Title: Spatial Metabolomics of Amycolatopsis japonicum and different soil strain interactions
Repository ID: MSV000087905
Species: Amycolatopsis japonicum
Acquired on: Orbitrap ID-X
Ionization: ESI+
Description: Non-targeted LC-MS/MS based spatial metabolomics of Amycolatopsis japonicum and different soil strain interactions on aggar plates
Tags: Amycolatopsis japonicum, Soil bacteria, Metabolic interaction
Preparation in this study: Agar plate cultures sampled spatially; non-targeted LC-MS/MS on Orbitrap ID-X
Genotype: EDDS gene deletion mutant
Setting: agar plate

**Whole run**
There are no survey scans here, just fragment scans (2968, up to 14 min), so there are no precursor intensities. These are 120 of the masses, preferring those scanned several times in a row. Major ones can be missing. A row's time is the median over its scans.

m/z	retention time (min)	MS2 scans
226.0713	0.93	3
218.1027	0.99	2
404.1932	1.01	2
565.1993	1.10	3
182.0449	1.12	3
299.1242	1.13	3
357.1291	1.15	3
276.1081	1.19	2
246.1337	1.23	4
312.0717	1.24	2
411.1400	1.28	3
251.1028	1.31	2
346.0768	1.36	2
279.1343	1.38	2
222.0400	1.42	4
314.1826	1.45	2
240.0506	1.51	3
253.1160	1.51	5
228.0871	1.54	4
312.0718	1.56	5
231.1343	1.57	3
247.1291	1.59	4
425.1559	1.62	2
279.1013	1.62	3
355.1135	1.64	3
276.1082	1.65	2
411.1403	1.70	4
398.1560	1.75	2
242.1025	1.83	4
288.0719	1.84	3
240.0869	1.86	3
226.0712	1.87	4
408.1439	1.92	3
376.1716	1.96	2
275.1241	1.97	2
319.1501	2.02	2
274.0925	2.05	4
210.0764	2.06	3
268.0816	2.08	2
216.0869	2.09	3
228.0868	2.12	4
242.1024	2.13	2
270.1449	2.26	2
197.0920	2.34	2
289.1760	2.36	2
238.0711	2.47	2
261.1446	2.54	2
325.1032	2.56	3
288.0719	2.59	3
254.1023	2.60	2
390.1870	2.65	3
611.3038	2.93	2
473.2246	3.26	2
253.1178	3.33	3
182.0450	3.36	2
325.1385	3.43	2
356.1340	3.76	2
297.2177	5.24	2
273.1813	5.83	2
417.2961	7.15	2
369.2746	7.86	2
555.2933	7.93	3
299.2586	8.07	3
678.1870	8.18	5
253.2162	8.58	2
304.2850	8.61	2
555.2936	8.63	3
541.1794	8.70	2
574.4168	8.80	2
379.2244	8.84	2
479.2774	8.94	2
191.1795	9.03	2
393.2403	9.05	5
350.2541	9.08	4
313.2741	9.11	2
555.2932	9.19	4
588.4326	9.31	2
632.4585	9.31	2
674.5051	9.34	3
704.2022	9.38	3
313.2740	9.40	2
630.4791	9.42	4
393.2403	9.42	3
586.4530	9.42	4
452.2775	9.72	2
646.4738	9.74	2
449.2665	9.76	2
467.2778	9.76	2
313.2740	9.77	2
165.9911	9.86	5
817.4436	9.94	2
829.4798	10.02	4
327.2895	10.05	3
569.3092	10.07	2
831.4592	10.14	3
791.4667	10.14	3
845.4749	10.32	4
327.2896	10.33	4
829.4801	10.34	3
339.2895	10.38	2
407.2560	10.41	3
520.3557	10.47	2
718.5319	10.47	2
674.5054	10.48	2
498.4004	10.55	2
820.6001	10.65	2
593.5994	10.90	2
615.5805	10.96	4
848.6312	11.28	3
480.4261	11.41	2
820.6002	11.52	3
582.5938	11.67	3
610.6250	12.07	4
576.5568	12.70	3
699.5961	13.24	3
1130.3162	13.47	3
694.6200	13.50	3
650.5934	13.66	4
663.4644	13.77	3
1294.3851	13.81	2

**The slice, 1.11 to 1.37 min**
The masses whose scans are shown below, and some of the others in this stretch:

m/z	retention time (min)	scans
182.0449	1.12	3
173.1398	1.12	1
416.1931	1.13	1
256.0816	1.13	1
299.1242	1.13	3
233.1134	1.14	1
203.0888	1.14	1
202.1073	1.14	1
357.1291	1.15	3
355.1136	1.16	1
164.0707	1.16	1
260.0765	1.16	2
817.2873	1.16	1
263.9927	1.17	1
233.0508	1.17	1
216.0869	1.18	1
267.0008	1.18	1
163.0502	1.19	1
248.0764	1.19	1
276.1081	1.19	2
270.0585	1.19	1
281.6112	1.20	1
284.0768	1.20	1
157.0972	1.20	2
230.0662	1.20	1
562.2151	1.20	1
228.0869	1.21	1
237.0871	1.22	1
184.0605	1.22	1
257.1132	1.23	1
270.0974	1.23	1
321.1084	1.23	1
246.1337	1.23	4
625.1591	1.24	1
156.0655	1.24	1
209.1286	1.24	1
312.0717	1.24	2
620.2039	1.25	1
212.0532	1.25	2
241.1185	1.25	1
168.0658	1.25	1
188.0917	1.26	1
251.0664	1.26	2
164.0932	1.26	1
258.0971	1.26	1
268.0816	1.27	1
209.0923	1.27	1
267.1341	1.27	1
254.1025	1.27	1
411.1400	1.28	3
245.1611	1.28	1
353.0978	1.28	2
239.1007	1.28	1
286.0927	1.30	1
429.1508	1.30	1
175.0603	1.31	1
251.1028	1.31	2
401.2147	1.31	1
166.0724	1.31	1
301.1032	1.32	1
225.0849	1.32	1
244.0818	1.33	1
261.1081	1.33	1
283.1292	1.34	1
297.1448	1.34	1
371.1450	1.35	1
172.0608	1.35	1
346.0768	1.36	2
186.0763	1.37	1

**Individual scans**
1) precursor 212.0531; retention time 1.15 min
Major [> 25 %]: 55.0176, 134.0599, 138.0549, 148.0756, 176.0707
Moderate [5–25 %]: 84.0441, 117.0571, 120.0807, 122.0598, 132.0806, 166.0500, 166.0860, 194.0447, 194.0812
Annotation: Ion formula C7H11NNaO5+; adduct and structure open. Another ion of the same compound would help confirm this. Some main peaks are unassigned, so the spectrum may be mixed.

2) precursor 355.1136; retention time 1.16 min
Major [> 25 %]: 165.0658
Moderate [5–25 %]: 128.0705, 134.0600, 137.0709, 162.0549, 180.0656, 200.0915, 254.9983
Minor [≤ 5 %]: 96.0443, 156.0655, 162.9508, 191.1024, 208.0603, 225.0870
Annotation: Best ion formula, uncertain: C15H19N2O8+.
Peak assignments: 128.0705 C6H10NO2+ | 134.0600 C8H8NO+ | 137.0709 C7H9N2O+ | 162.0549 C9H8NO2+ (C6H11NO6 lost) | 165.0658 C8H9N2O2+ (C7H10O6 lost) | 180.0656 C9H10NO3+ (C6H9NO5 lost) | 200.0915 C9H14NO4+ (C6H5NO4 lost)

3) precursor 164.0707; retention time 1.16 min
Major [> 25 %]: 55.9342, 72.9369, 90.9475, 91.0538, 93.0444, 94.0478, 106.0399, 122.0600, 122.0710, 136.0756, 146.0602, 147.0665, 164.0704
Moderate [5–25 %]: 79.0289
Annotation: Best ion formula, uncertain: C9H10NO2+.

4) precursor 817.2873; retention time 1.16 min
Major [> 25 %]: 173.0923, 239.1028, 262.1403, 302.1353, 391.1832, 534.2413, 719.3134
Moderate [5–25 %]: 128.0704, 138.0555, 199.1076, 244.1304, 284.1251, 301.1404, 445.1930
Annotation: Small ions: 173.0923 C7H13N2O3+, 128.0704 C6H10NO2+.

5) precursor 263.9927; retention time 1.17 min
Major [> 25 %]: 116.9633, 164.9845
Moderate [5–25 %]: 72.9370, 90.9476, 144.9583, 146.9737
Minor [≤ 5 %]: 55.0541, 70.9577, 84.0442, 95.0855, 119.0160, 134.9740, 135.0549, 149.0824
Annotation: Reads as inorganic or metal-containing ion. A better scan would help confirm this.

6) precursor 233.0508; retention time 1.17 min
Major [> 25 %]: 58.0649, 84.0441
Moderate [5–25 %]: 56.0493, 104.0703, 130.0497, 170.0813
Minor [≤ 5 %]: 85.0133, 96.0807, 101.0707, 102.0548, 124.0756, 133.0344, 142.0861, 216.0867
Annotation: Tentative formulas, best first: C8H14N2O2PS+, score 0.14.

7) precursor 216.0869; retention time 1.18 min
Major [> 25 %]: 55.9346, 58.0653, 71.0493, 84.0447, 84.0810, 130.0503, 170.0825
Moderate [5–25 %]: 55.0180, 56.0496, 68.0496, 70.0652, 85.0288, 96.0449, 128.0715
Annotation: C9H14NO5+; most likely C9H13NO5 as [M+H]+. No structure assigned.
Peak assignments: 55.0180 C3H3O+ (C6H11NO4 lost) | 56.0496 C3H6N+ (C6H8O5 lost) | 58.0653 C3H8N+ (C6H6O5 lost) | 68.0496 C4H6N+ (C5H8O5 lost) | 70.0652 C4H8N+ (C5H6O5 lost) | 71.0493 C4H7O+ (C5H7NO4 lost) | 84.0447 C4H6NO+ (C5H8O4 lost) | 84.0810 C5H10N+ (C4H4O5 lost) | 85.0288 C4H5O2+ (C5H9NO3 lost) | 96.0449 C5H6NO+ (C4H8O4 lost) | 130.0503 C5H8NO3+ (C4H6O2 lost)

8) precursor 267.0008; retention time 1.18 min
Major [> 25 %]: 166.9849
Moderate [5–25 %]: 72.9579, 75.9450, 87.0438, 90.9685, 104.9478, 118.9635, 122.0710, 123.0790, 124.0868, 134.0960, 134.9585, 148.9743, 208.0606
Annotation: Losses from the precursor: C5H8O4 to 134.9585, C6H8O6 to 90.9685. Small ions: 87.0438 C4H7O2+.

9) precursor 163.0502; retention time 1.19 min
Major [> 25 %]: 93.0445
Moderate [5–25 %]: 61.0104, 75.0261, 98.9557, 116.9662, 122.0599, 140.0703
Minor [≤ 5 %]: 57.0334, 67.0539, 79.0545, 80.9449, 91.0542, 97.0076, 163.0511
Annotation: Best ion formula, uncertain: C8H7N2O2+.
Peak assignments: 79.0545 C6H7+ (C2N2O2 lost) | 93.0445 C5H5N2+ (C3H2O2 lost) | 163.0511 C8H7N2O2+ (precursor)

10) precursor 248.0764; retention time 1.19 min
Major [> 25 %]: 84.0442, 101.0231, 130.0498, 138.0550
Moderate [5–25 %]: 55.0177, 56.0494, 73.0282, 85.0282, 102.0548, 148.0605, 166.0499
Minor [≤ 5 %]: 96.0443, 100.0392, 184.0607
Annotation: [M+H]+ of C9H13NO7; best candidate, uncertain: N(2)-Succinylglutamate, O=C(O)CCC(=O)NC(CCC(=O)O)C(=O)O. Class: Carboxylic acids and derivatives.
Peak assignments: 55.0177 C3H3O+ (C6H11NO6 lost) | 56.0494 C3H6N+ (C6H8O7 lost) | 73.0282 C3H5O2+ (C6H9NO5 lost) | 84.0442 C4H6NO+ (C5H8O6 lost) | 85.0282 C4H5O2+ (C5H9NO5 lost) | 101.0231 C4H5O3+ (C5H9NO4 lost) | 102.0548 C4H8NO2+ (C5H6O5 lost) | 130.0498 C5H8NO3+ (C4H6O4 lost) | 138.0550 C7H8NO2+ (C2H6O5 lost) | 148.0605 C5H10NO4+ (C4H4O3 lost) | 166.0499 C8H8NO3+
Chance of each structure for C9H13NO7 [M+H]+: N(2)-Succinylglutamate, O=C(O)CCC(=O)NC(CCC(=O)O)C(=O)O 0.64 | other 0.36

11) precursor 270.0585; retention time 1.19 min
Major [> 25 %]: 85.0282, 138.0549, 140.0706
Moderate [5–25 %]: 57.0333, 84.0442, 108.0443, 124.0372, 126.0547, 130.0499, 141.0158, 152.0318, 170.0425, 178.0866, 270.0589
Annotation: Appears at about the same time as scan 10, and together they fit one molecule, C9H13NO7, as [M+H]+ there and [M+Na]+ here. So this ion is probably C9H13NNaO7+.
Peak assignments: 57.0333 C3H5O+ | 84.0442 C4H6NO+ (C5H7NaO6 lost) | 85.0282 C4H5O2+ (C5H8NNaO5 lost) | 108.0443 C6H6NO+ (C3H7NaO6 lost) | 124.0372 C4H7NNaO2+ (C5H6O5 lost) | 126.0547 C6H8NO2+ (C3H5NaO5 lost) | 130.0499 C5H8NO3+ (C4H5NaO4 lost) | 138.0549 C7H8NO2+ (C2H5NaO5 lost) | 140.0706 C7H10NO2+ (C2H3NaO5 lost) | 141.0158 C4H6NaO4+ (C5H7NO3 lost) | 152.0318 C5H7NNaO3+ (C4H6O4 lost) | 170.0425 C5H9NNaO4+ (C4H4O3 lost) | 270.0589 C9H13NNaO7+ (precursor)

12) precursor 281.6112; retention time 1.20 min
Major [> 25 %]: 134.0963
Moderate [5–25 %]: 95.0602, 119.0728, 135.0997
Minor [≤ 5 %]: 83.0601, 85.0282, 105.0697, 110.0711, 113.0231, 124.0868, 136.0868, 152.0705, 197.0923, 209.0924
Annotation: No confident match or formula.

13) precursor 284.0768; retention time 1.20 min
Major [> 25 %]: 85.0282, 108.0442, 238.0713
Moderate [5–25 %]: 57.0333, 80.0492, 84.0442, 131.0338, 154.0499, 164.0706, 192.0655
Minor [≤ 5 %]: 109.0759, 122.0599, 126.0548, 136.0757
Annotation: Ion formula C12H14NO7+; adduct and structure open.
Peak assignments: 57.0333 C3H5O+ | 80.0492 C5H6N+ | 84.0442 C4H6NO+ | 85.0282 C4H5O2+ (C8H9NO5 lost) | 108.0442 C6H6NO+ (C6H8O6 lost) | 126.0548 C6H8NO2+ (C6H6O5 lost) | 131.0338 C5H7O4+ (C7H7NO3 lost) | 136.0757 C8H10NO+ (C4H4O6 lost) | 154.0499 C7H8NO3+ (C5H6O4 lost) | 164.0706 C9H10NO2+ (C3H4O5 lost) | 192.0655 C10H10NO3+ (C2H4O4 lost) | 238.0713 C11H12NO5+ (CH2O2 lost)

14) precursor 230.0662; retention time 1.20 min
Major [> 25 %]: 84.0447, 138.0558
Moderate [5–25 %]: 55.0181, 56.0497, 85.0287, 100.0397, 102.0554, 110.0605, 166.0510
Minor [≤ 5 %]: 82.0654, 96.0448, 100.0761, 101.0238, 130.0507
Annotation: Ion formula C9H12NO6+; adduct and structure open. Class: Carboxylic acids and derivatives.
Peak assignments: 55.0181 C3H3O+ (C6H9NO5 lost) | 56.0497 C3H6N+ (C6H6O6 lost) | 84.0447 C4H6NO+ (C5H6O5 lost) | 85.0287 C4H5O2+ (C5H7NO4 lost) | 96.0448 C5H6NO+ (C4H6O5 lost) | 100.0397 C4H6NO2+ (C5H6O4 lost) | 101.0238 C4H5O3+ (C5H7NO3 lost) | 102.0554 C4H8NO2+ (C5H4O4 lost) | 110.0605 C6H8NO+ (C3H4O5 lost) | 138.0558 C7H8NO2+ (C2H4O4 lost)

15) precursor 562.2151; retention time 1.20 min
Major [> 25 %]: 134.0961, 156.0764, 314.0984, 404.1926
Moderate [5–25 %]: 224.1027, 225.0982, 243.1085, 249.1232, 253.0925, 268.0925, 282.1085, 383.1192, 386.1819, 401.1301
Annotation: Losses from the precursor: C6H8O6 to 386.1819. Small ions: 156.0764 C6H10N3O2+, 134.0961 C9H12N+. Tentative formulas, best first: C25H32N5O10+, score 0.16.

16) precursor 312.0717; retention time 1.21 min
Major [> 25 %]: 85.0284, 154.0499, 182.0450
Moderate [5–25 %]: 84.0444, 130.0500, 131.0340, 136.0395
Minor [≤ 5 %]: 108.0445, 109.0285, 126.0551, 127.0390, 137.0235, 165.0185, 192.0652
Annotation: Best ion formula, uncertain: C13H14NO8+.
Peak assignments: 84.0444 C4H6NO+ | 85.0284 C4H5O2+ | 109.0285 C6H5O2+ | 130.0500 C5H8NO3+ (C8H6O5 lost) | 131.0340 C5H7O4+ (C8H7NO4 lost) | 136.0395 C7H6NO2+ (C6H8O6 lost) | 154.0499 C7H8NO3+ (C6H6O5 lost) | 182.0450 C8H8NO4+ (C5H6O4 lost)

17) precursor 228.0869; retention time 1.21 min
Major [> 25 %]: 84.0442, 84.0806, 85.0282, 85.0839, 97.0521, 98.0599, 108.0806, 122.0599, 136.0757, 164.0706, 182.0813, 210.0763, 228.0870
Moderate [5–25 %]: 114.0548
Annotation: Ion formula C10H14NO5+; adduct and structure open. Class: Carboxylic acids and derivatives.
Peak assignments: 84.0442 C4H6NO+ (C6H8O4 lost) | 84.0806 C5H10N+ (C5H4O5 lost) | 85.0282 C4H5O2+ (C6H9NO3 lost) | 98.0599 C5H8NO+ (C5H6O4 lost) | 108.0806 C7H10N+ (C3H4O5 lost) | 114.0548 C5H8NO2+ (C5H6O3 lost) | 122.0599 C7H8NO+ (C3H6O4 lost) | 136.0757 C8H10NO+ (C2H4O4 lost) | 164.0706 C9H10NO2+ (CH2O2 + H2O lost) | 182.0813 C9H12NO3+ (CH2O2 lost) | 210.0763 C10H12NO4+ (H2O lost) | 228.0870 C10H14NO5+ (precursor)

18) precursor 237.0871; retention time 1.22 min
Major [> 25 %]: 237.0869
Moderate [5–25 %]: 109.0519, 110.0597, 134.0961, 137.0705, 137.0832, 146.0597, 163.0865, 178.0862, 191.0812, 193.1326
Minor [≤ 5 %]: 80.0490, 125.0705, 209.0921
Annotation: C11H13N2O4+; most likely C11H12N2O4 as [M+H]+. No structure assigned. Class: Carboxylic acids and derivatives.
Peak assignments: 80.0490 C5H6N+ (C6H7NO4 lost) | 109.0519 C6H7NO+• | 110.0597 C6H8NO+ (C5H5NO3 lost) | 125.0705 C6H9N2O+ (C5H4O3 lost) | 134.0961 C9H12N+ (C2HNO4 lost) | 137.0705 C7H9N2O+ (C4H4O3 lost) | 137.0832 C8H11NO+• | 146.0597 C9H8NO+ (C2H5NO3 lost) | 163.0865 C9H11N2O+ (C2H2O3 lost) | 178.0862 C10H12NO2+ (CHNO2 lost) | 191.0812 C10H11N2O2+ (CH2O2 lost) | 209.0921 C10H13N2O3+ (CO lost) | 237.0869 C11H13N2O4+ (precursor)

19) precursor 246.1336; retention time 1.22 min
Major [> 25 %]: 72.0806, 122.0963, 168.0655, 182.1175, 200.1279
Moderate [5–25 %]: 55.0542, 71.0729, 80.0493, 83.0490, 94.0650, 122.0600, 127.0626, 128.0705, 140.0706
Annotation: C11H20NO5+; most likely C11H19NO5 as [M+H]+. No structure assigned. Class: Carboxylic acids and derivatives.
Peak assignments: 55.0542 C4H7+ (C7H13NO5 lost) | 72.0806 C4H10N+ (C7H10O5 lost) | 80.0493 C5H6N+ (C6H14O5 lost) | 83.0490 C5H7O+ (C6H13NO4 lost) | 94.0650 C6H8N+ (C5H12O5 lost) | 122.0600 C7H8NO+ | 122.0963 C8H12N+ (C3H8O5 lost) | 128.0705 C6H10NO2+ (C5H10O3 lost) | 140.0706 C7H10NO2+ (C4H10O3 lost) | 168.0655 C8H10NO3+ | 182.1175 C10H16NO2+ (CH2O2 + H2O lost) | 200.1279 C10H18NO3+ (CH2O2 lost)

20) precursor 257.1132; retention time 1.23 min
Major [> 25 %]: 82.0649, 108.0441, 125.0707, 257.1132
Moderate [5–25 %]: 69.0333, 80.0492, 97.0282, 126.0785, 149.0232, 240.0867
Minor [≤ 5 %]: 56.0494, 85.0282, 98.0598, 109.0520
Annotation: [M+H]+ of C11H16N2O5; best candidate, uncertain: 1-(beta-Ribofuranosyl)-1,4-dihydronicotinamide, NC(=O)C1=CN(C2OC(CO)C(O)C2O)C=CC1.
Peak assignments: 56.0494 C3H6N+ | 69.0333 C4H5O+ (C7H12N2O4 lost) | 80.0492 C5H6N+ (C6H11NO5 lost) | 82.0649 C5H8N+ (C6H9NO5 lost) | 85.0282 C4H5O2+ (C7H12N2O3 lost) | 97.0282 C5H5O2+ (C6H12N2O3 lost) | 108.0441 C6H6NO+ (C5H11NO4 lost) | 125.0707 C6H9N2O+ (C5H8O4 lost) | 149.0232 C8H5O3+ | 240.0867 C11H14NO5+ (NH3 lost) | 257.1132 C11H17N2O5+ (precursor)
Chance of each structure for C11H16N2O5 [M+H]+: 1-(beta-Ribofuranosyl)-1,4-dihydronicotinamide, NC(=O)C1=CN(C2OC(CO)C(O)C2O)C=CC1 0.52 | other 0.48

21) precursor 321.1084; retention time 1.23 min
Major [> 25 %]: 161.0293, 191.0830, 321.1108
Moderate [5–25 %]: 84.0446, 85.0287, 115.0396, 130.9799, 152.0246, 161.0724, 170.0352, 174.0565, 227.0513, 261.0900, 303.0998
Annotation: Small ions: 85.0287 C4H5O2+, 84.0446 C4H6NO+.

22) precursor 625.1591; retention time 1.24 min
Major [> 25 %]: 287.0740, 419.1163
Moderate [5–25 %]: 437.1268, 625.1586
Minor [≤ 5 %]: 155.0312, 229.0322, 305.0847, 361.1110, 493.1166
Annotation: C22H34NaO19+; most likely C22H34O19 as [M+Na]+. No structure assigned. Class: Organooxygen compounds.
Peak assignments: 155.0312 C5H8NaO4+ | 287.0740 C10H16NaO8+ | 305.0847 C10H18NaO9+ | 625.1586 C22H34NaO19+ (precursor)
Chance of each structure for C22H34O19 [M+Na]+: Ribocitrin, O=C(O)CCC(CC(=O)O)(OC1OC(CO)C(OC2OC(CO)C(O)C2OC2OC(CO)C(O)C2O)C1O)C(=O)O 0.46 | O=C(O)CCC(CC(=O)O)(OC1OC(CO)C(OC2OC(CO)C(O)C2O)C1OC1OC(CO)C(O)C1O)C(=O)O 0.18 | other 0.36

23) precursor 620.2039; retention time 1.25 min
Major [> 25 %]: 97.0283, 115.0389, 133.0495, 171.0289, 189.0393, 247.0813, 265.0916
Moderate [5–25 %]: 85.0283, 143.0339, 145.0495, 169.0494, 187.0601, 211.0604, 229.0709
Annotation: Appears at about the same time as scan 22, and together they fit one molecule, C22H34O19, as [M+Na]+ there and [M+NH4]+ here. That would make the ion C22H38NO19+.
Peak assignments: 85.0283 C4H5O2+ | 97.0283 C5H5O2+ | 115.0389 C5H7O3+ | 133.0495 C5H9O4+ | 143.0339 C6H7O4+ | 145.0495 C6H9O4+ | 169.0494 C8H9O4+ | 171.0289 C7H7O5+ | 187.0601 C8H11O5+ | 189.0393 C7H9O6+ | 211.0604 C10H11O5+ | 229.0709 C10H13O6+ | 247.0813 C10H15O7+ | 265.0916 C10H17O8+
Chance of each structure for C22H34O19 [M+NH4]+: Ribocitrin, O=C(O)CCC(CC(=O)O)(OC1OC(CO)C(OC2OC(CO)C(O)C2OC2OC(CO)C(O)C2O)C1O)C(=O)O 0.43 | O=C(O)CCC(CC(=O)O)(OC1OC(CO)C(OC2OC(CO)C(O)C2O)C1OC1OC(CO)C(O)C1O)C(=O)O 0.11 | other 0.46

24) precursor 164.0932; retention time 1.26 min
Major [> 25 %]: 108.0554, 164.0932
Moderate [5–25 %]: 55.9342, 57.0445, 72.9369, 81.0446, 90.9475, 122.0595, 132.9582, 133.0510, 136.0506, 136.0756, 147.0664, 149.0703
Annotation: [M+H]+ of C7H9N5; best candidate, uncertain: 6-dimethylaminopurine, CN(C)c1ncnc2nc[nH]c12. A better scan would help confirm this.
Peak assignments: 57.0445 C2H5N2+ (C5H5N3 lost) | 81.0446 C4H5N2+ (C3H5N3 lost) | 108.0554 C5H6N3+ (C2H4N2 lost) | 122.0595 C5H6N4+• | 133.0510 C6H5N4+ (CH5N lost) | 147.0664 C7H7N4+ (NH3 lost) | 149.0703 C6H7N5+• | 164.0932 C7H10N5+ (precursor)
Chance of each structure for C7H9N5 [M+H]+: 6-dimethylaminopurine, CN(C)c1ncnc2nc[nH]c12 0.61 | other 0.39

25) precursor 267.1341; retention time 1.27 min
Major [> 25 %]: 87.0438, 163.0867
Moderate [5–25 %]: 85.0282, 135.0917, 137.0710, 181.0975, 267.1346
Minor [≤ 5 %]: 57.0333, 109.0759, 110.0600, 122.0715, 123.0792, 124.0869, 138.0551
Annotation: C13H19N2O4+; most likely C13H18N2O4 as [M+H]+. No structure assigned. A better scan would help confirm this.
Peak assignments: 85.0282 C4H5O2+ (C9H14N2O2 lost) | 87.0438 C4H7O2+ (C9H12N2O2 lost) | 135.0917 C8H11N2+ (C5H8O4 lost) | 137.0710 C7H9N2O+ (C6H10O3 lost) | 163.0867 C9H11N2O+ (C4H8O3 lost) | 181.0975 C9H13N2O2+ (C4H6O2 lost) | 267.1346 C13H19N2O4+ (precursor)

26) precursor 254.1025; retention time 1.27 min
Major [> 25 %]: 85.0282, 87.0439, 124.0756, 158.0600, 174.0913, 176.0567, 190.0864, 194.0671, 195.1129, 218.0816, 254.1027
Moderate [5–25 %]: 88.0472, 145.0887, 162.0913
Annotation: Ion formula C12H16NO5+; adduct and structure open. A better scan would help confirm this.
Peak assignments: 85.0282 C4H5O2+ (C8H11NO3 lost) | 87.0439 C4H7O2+ (C8H9NO3 lost) | 124.0756 C7H10NO+ (C5H6O4 lost) | 145.0887 C10H11N+• | 158.0600 C10H8NO+ | 162.0913 C10H12NO+ (C2H4O4 lost) | 174.0913 C11H12NO+ (CH4O4 lost) | 190.0864 C11H12NO2+ (CH2O2 + H2O lost) | 218.0816 C12H12NO3+ (2 H2O lost) | 254.1027 C12H16NO5+ (precursor)

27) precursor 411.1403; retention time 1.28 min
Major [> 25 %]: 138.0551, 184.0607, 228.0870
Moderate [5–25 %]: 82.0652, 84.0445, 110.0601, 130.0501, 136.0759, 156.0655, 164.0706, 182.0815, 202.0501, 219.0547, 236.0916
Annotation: Tentative formulas, best first: C18H23N2O9+, score 0.71. Top candidate: [M+H]+ of C18H22N2O9. Under C18H23N2O9+: fragment formulas: 236.0916 C12H14NO4+, 228.0870 C10H14NO5+, 202.0501 C11H8NO3+, 184.0607 C8H10NO4+, 182.0815 C9H12NO3+, 164.0706 C9H10NO2+, 156.0655 C7H10NO3+, 138.0551 C7H8NO2+, 136.0759 C8H10NO+, 130.0501 C5H8NO3+, 110.0601 C6H8NO+, 84.0445 C4H6NO+, 82.0652 C5H8N+.

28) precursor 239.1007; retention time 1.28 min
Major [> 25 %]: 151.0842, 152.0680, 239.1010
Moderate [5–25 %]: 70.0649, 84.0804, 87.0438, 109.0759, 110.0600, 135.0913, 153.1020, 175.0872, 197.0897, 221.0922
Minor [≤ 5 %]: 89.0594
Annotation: Likely 2,5-Bis(acetylamino)pentanoic acid, CC(=O)NCCCC(NC(C)=O)C(=O)O (C9H16N2O4, [M+Na]+). Class: Carboxylic acids and derivatives.
Peak assignments: 70.0649 C4H8N+ (C5H8NNaO4 lost) | 84.0804 C5H10N+ (C4H6NNaO4 lost) | 87.0438 C4H7O2+ (C5H9N2NaO2 lost) | 89.0594 C4H9O2+ (C5H7N2NaO2 lost) | 109.0759 C6H9N2+ (C3H7NaO4 lost) | 110.0600 C6H8NO+ (C3H8NNaO3 lost) | 135.0913 C8H11N2+ | 151.0842 C6H12N2NaO+ (C3H4O3 lost) | 152.0680 C6H11NNaO2+ (C3H5NO2 lost) | 153.1020 C8H13N2O+ (CH3NaO3 lost) | 197.0897 C7H14N2NaO3+ (C2H2O lost) | 239.1010 C9H16N2NaO4+ (precursor)
Chance of each structure for C9H16N2O4 [M+Na]+: 2,5-Bis(acetylamino)pentanoic acid, CC(=O)NCCCC(NC(C)=O)C(=O)O 0.71 | other 0.29

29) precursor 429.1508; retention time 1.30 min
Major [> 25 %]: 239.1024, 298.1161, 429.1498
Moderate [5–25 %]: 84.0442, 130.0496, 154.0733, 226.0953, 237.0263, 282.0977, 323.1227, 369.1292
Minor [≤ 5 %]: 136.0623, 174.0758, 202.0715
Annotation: Tentative formulas, best first: C18H25N2O10+, score 0.75. Top candidate: [M+H]+ of C18H24N2O10. Under C18H25N2O10+: peaks explained: 369.1292 C16H21N2O8+, 323.1227 C15H19N2O6+, 282.0977 C13H16NO6+, 239.1024 C11H15N2O4+, 202.0715 C8H12NO5+, 174.0758 C7H12NO4+, 130.0496 C5H8NO3+, 84.0442 C4H6NO+.

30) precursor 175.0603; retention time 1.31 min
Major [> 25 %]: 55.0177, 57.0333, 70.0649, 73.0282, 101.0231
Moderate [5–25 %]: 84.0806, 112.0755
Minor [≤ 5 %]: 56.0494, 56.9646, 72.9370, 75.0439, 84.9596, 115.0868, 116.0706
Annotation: Small ions: 112.0755 C6H10NO+, 101.0231 C4H5O3+, 73.0282 C3H5O2+, 70.0649 C4H8N+, 57.0333 C3H5O+, 55.0177 C3H3O+. Commonly read as 70.0649 (proline immonium), though other structures fit.

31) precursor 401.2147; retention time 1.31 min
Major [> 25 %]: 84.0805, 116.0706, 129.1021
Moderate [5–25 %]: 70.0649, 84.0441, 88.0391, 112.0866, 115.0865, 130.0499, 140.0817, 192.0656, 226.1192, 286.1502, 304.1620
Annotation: Small ions: 140.0817 C6H10N3O+, 130.0499 C5H8NO3+, 129.1021 C6H13N2O+, 116.0706 C5H10NO2+, 115.0865 C5H11N2O+, 112.0866 C5H10N3+, 88.0391 C3H6NO2+, 84.0805 C5H10N+, 84.0441 C4H6NO+, 70.0649 C4H8N+. Commonly read as 84.0805 (lysine or pipecolate immonium), 70.0649 (proline immonium), though other structures fit. Tentative formulas, best first: C16H29N6O6+, score 0.33.

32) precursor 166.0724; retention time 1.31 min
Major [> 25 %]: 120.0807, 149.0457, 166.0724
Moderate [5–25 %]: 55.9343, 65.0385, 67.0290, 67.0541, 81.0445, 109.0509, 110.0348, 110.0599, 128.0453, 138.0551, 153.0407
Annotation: C6H8N5O+; most likely C6H7N5O as [M+H]+. No structure assigned.

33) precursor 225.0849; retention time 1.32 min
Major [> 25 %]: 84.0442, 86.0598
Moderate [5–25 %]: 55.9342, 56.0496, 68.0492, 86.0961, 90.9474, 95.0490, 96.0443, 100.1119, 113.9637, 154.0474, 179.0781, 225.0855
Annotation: C8H14N2NaO4+; most likely C8H14N2O4 as [M+Na]+. No structure assigned. A better scan would help confirm this.
Peak assignments: 56.0496 C3H6N+ (C5H8NNaO4 lost) | 68.0492 C4H6N+ (C4H8NNaO4 lost) | 84.0442 C4H6NO+ (C4H8NNaO3 lost) | 86.0598 C4H8NO+ (C4H6NNaO3 lost) | 86.0961 C5H12N+ (C3H2NNaO4 lost) | 95.0490 C6H7O+ (C2H7N2NaO3 lost) | 96.0443 C5H6NO+ (C3H8NNaO3 lost) | 100.1119 C6H14N+ (C2NNaO4 lost) | 154.0474 C5H9NNaO3+ (C3H5NO lost) | 179.0781 C7H12N2NaO2+ (CH2O2 lost) | 225.0855 C8H14N2NaO4+ (precursor)
Chance of each structure for C8H14N2O4 [M+Na]+: Hydroxyprolyl-Alanine, CC(NC(=O)C1CC(O)CN1)C(=O)O 0.34 | 2-[[(2S)-2-acetamidopropanoyl]amino]propanoic acid, CC(=O)NC(C)C(=O)NC(C)C(=O)O 0.03 | other 0.63

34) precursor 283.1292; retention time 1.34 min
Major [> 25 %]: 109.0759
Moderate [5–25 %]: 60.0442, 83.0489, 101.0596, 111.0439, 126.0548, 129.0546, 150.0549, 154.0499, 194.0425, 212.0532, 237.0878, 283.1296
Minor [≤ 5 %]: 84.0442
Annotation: Best ion formula, uncertain: C13H19N2O5+. A better scan would help confirm this.
Peak assignments: 60.0442 C2H6NO+ | 83.0489 C5H7O+ | 84.0442 C4H6NO+ (C9H13NO4 lost) | 101.0596 C5H9O2+ (C8H10N2O3 lost) | 109.0759 C6H9N2+ (C7H10O5 lost) | 111.0439 C6H7O2+ (C7H12N2O3 lost) | 126.0548 C6H8NO2+ (C7H11NO3 lost) | 129.0546 C6H9O3+ (C7H10N2O2 lost) | 150.0549 C8H8NO2+ (C5H11NO3 lost) | 154.0499 C7H8NO3+ (C6H11NO2 lost) | 283.1296 C13H19N2O5+ (precursor)

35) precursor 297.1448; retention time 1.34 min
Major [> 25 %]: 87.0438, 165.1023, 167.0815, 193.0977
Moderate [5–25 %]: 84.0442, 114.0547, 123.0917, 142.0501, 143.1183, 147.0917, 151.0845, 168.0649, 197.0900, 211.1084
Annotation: Losses from the precursor: C5H8O4 to 165.1023. Small ions: 167.0815 C8H11N2O2+, 165.1023 C9H13N2O+, 147.0917 C9H11N2+, 143.1183 C7H15N2O+, 142.0501 C6H8NO3+, 123.0917 C7H11N2+, 114.0547 C5H8NO2+, 87.0438 C4H7O2+, 84.0442 C4H6NO+. Commonly read as 84.0442 (glutamate or glutamine fragment), though other structures fit. Tentative formulas, best first: C14H21N2O5+, score 0.39.

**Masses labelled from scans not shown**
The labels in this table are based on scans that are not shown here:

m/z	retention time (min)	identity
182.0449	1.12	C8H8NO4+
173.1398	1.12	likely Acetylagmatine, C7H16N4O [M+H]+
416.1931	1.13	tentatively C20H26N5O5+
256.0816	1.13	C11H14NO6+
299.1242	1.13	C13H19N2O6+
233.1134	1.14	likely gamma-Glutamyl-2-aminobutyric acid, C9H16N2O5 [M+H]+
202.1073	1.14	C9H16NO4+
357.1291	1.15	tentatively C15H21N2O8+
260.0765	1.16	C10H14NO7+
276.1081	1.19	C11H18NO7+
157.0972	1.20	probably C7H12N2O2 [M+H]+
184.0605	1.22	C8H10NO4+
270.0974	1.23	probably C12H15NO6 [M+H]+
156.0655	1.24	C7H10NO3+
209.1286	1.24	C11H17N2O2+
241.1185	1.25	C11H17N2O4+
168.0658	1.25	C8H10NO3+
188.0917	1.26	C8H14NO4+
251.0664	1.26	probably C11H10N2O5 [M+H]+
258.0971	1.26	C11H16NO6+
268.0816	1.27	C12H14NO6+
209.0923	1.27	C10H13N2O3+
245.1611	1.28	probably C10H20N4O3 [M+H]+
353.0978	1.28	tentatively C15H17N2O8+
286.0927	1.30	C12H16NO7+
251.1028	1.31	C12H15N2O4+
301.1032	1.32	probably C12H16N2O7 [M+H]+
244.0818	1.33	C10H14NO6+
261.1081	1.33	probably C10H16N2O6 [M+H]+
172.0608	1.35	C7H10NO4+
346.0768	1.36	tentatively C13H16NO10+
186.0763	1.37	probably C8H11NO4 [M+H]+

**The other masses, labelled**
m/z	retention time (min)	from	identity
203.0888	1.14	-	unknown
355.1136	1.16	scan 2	tentatively C15H19N2O8+
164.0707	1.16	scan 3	tentatively C9H10NO2+
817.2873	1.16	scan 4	unknown
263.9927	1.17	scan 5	probably an inorganic or metal-containing ion
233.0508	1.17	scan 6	unknown
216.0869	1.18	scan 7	probably C9H13NO5 [M+H]+
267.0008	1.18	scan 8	unknown
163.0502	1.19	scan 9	tentatively C8H7N2O2+
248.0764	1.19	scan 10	tentatively N(2)-Succinylglutamate, C9H13NO7 [M+H]+
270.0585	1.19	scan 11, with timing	probably [M+Na]+ of the molecule that gives 248.0764 (tentatively N(2)-Succinylglutamate)
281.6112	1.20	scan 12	unknown
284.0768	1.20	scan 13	C12H14NO7+
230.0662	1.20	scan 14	C9H12NO6+
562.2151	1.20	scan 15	unknown
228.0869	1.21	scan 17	C10H14NO5+
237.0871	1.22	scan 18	probably C11H12N2O4 [M+H]+
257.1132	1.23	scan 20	tentatively 1-(beta-Ribofuranosyl)-1,4-dihydronicotinamide, C11H16N2O5 [M+H]+
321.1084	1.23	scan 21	unknown
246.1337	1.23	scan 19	probably C11H19NO5 [M+H]+
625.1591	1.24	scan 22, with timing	probably [M+Na]+ of the molecule that gives 620.2039 (C22H34O19)
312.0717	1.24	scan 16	tentatively C13H14NO8+
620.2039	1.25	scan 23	probably C22H34O19 [M+NH4]+
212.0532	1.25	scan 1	probably C7H11NNaO5+ (the spectrum may be mixed)
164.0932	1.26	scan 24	tentatively 6-dimethylaminopurine, C7H9N5 [M+H]+
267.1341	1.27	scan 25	probably C13H18N2O4 [M+H]+
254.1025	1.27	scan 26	probably C12H16NO5+
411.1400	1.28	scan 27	unknown
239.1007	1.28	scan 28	likely 2,5-Bis(acetylamino)pentanoic acid, C9H16N2O4 [M+Na]+
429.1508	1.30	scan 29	unknown
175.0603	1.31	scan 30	unknown
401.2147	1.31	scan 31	unknown
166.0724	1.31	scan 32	probably C6H7N5O [M+H]+
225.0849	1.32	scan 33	probably C8H14N2O4 [M+Na]+
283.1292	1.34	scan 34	tentatively C13H19N2O5+
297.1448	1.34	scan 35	unknown
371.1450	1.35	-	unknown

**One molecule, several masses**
- At 1.19 min, 2 masses probably come from one molecule, tentatively N(2)-Succinylglutamate (C9H13NO7): 248.0764 [M+H]+ and 270.0585 [M+Na]+.
- At 1.25 min, 2 masses probably come from one molecule, C22H34O19: 620.2039 [M+NH4]+ and 625.1591 [M+Na]+.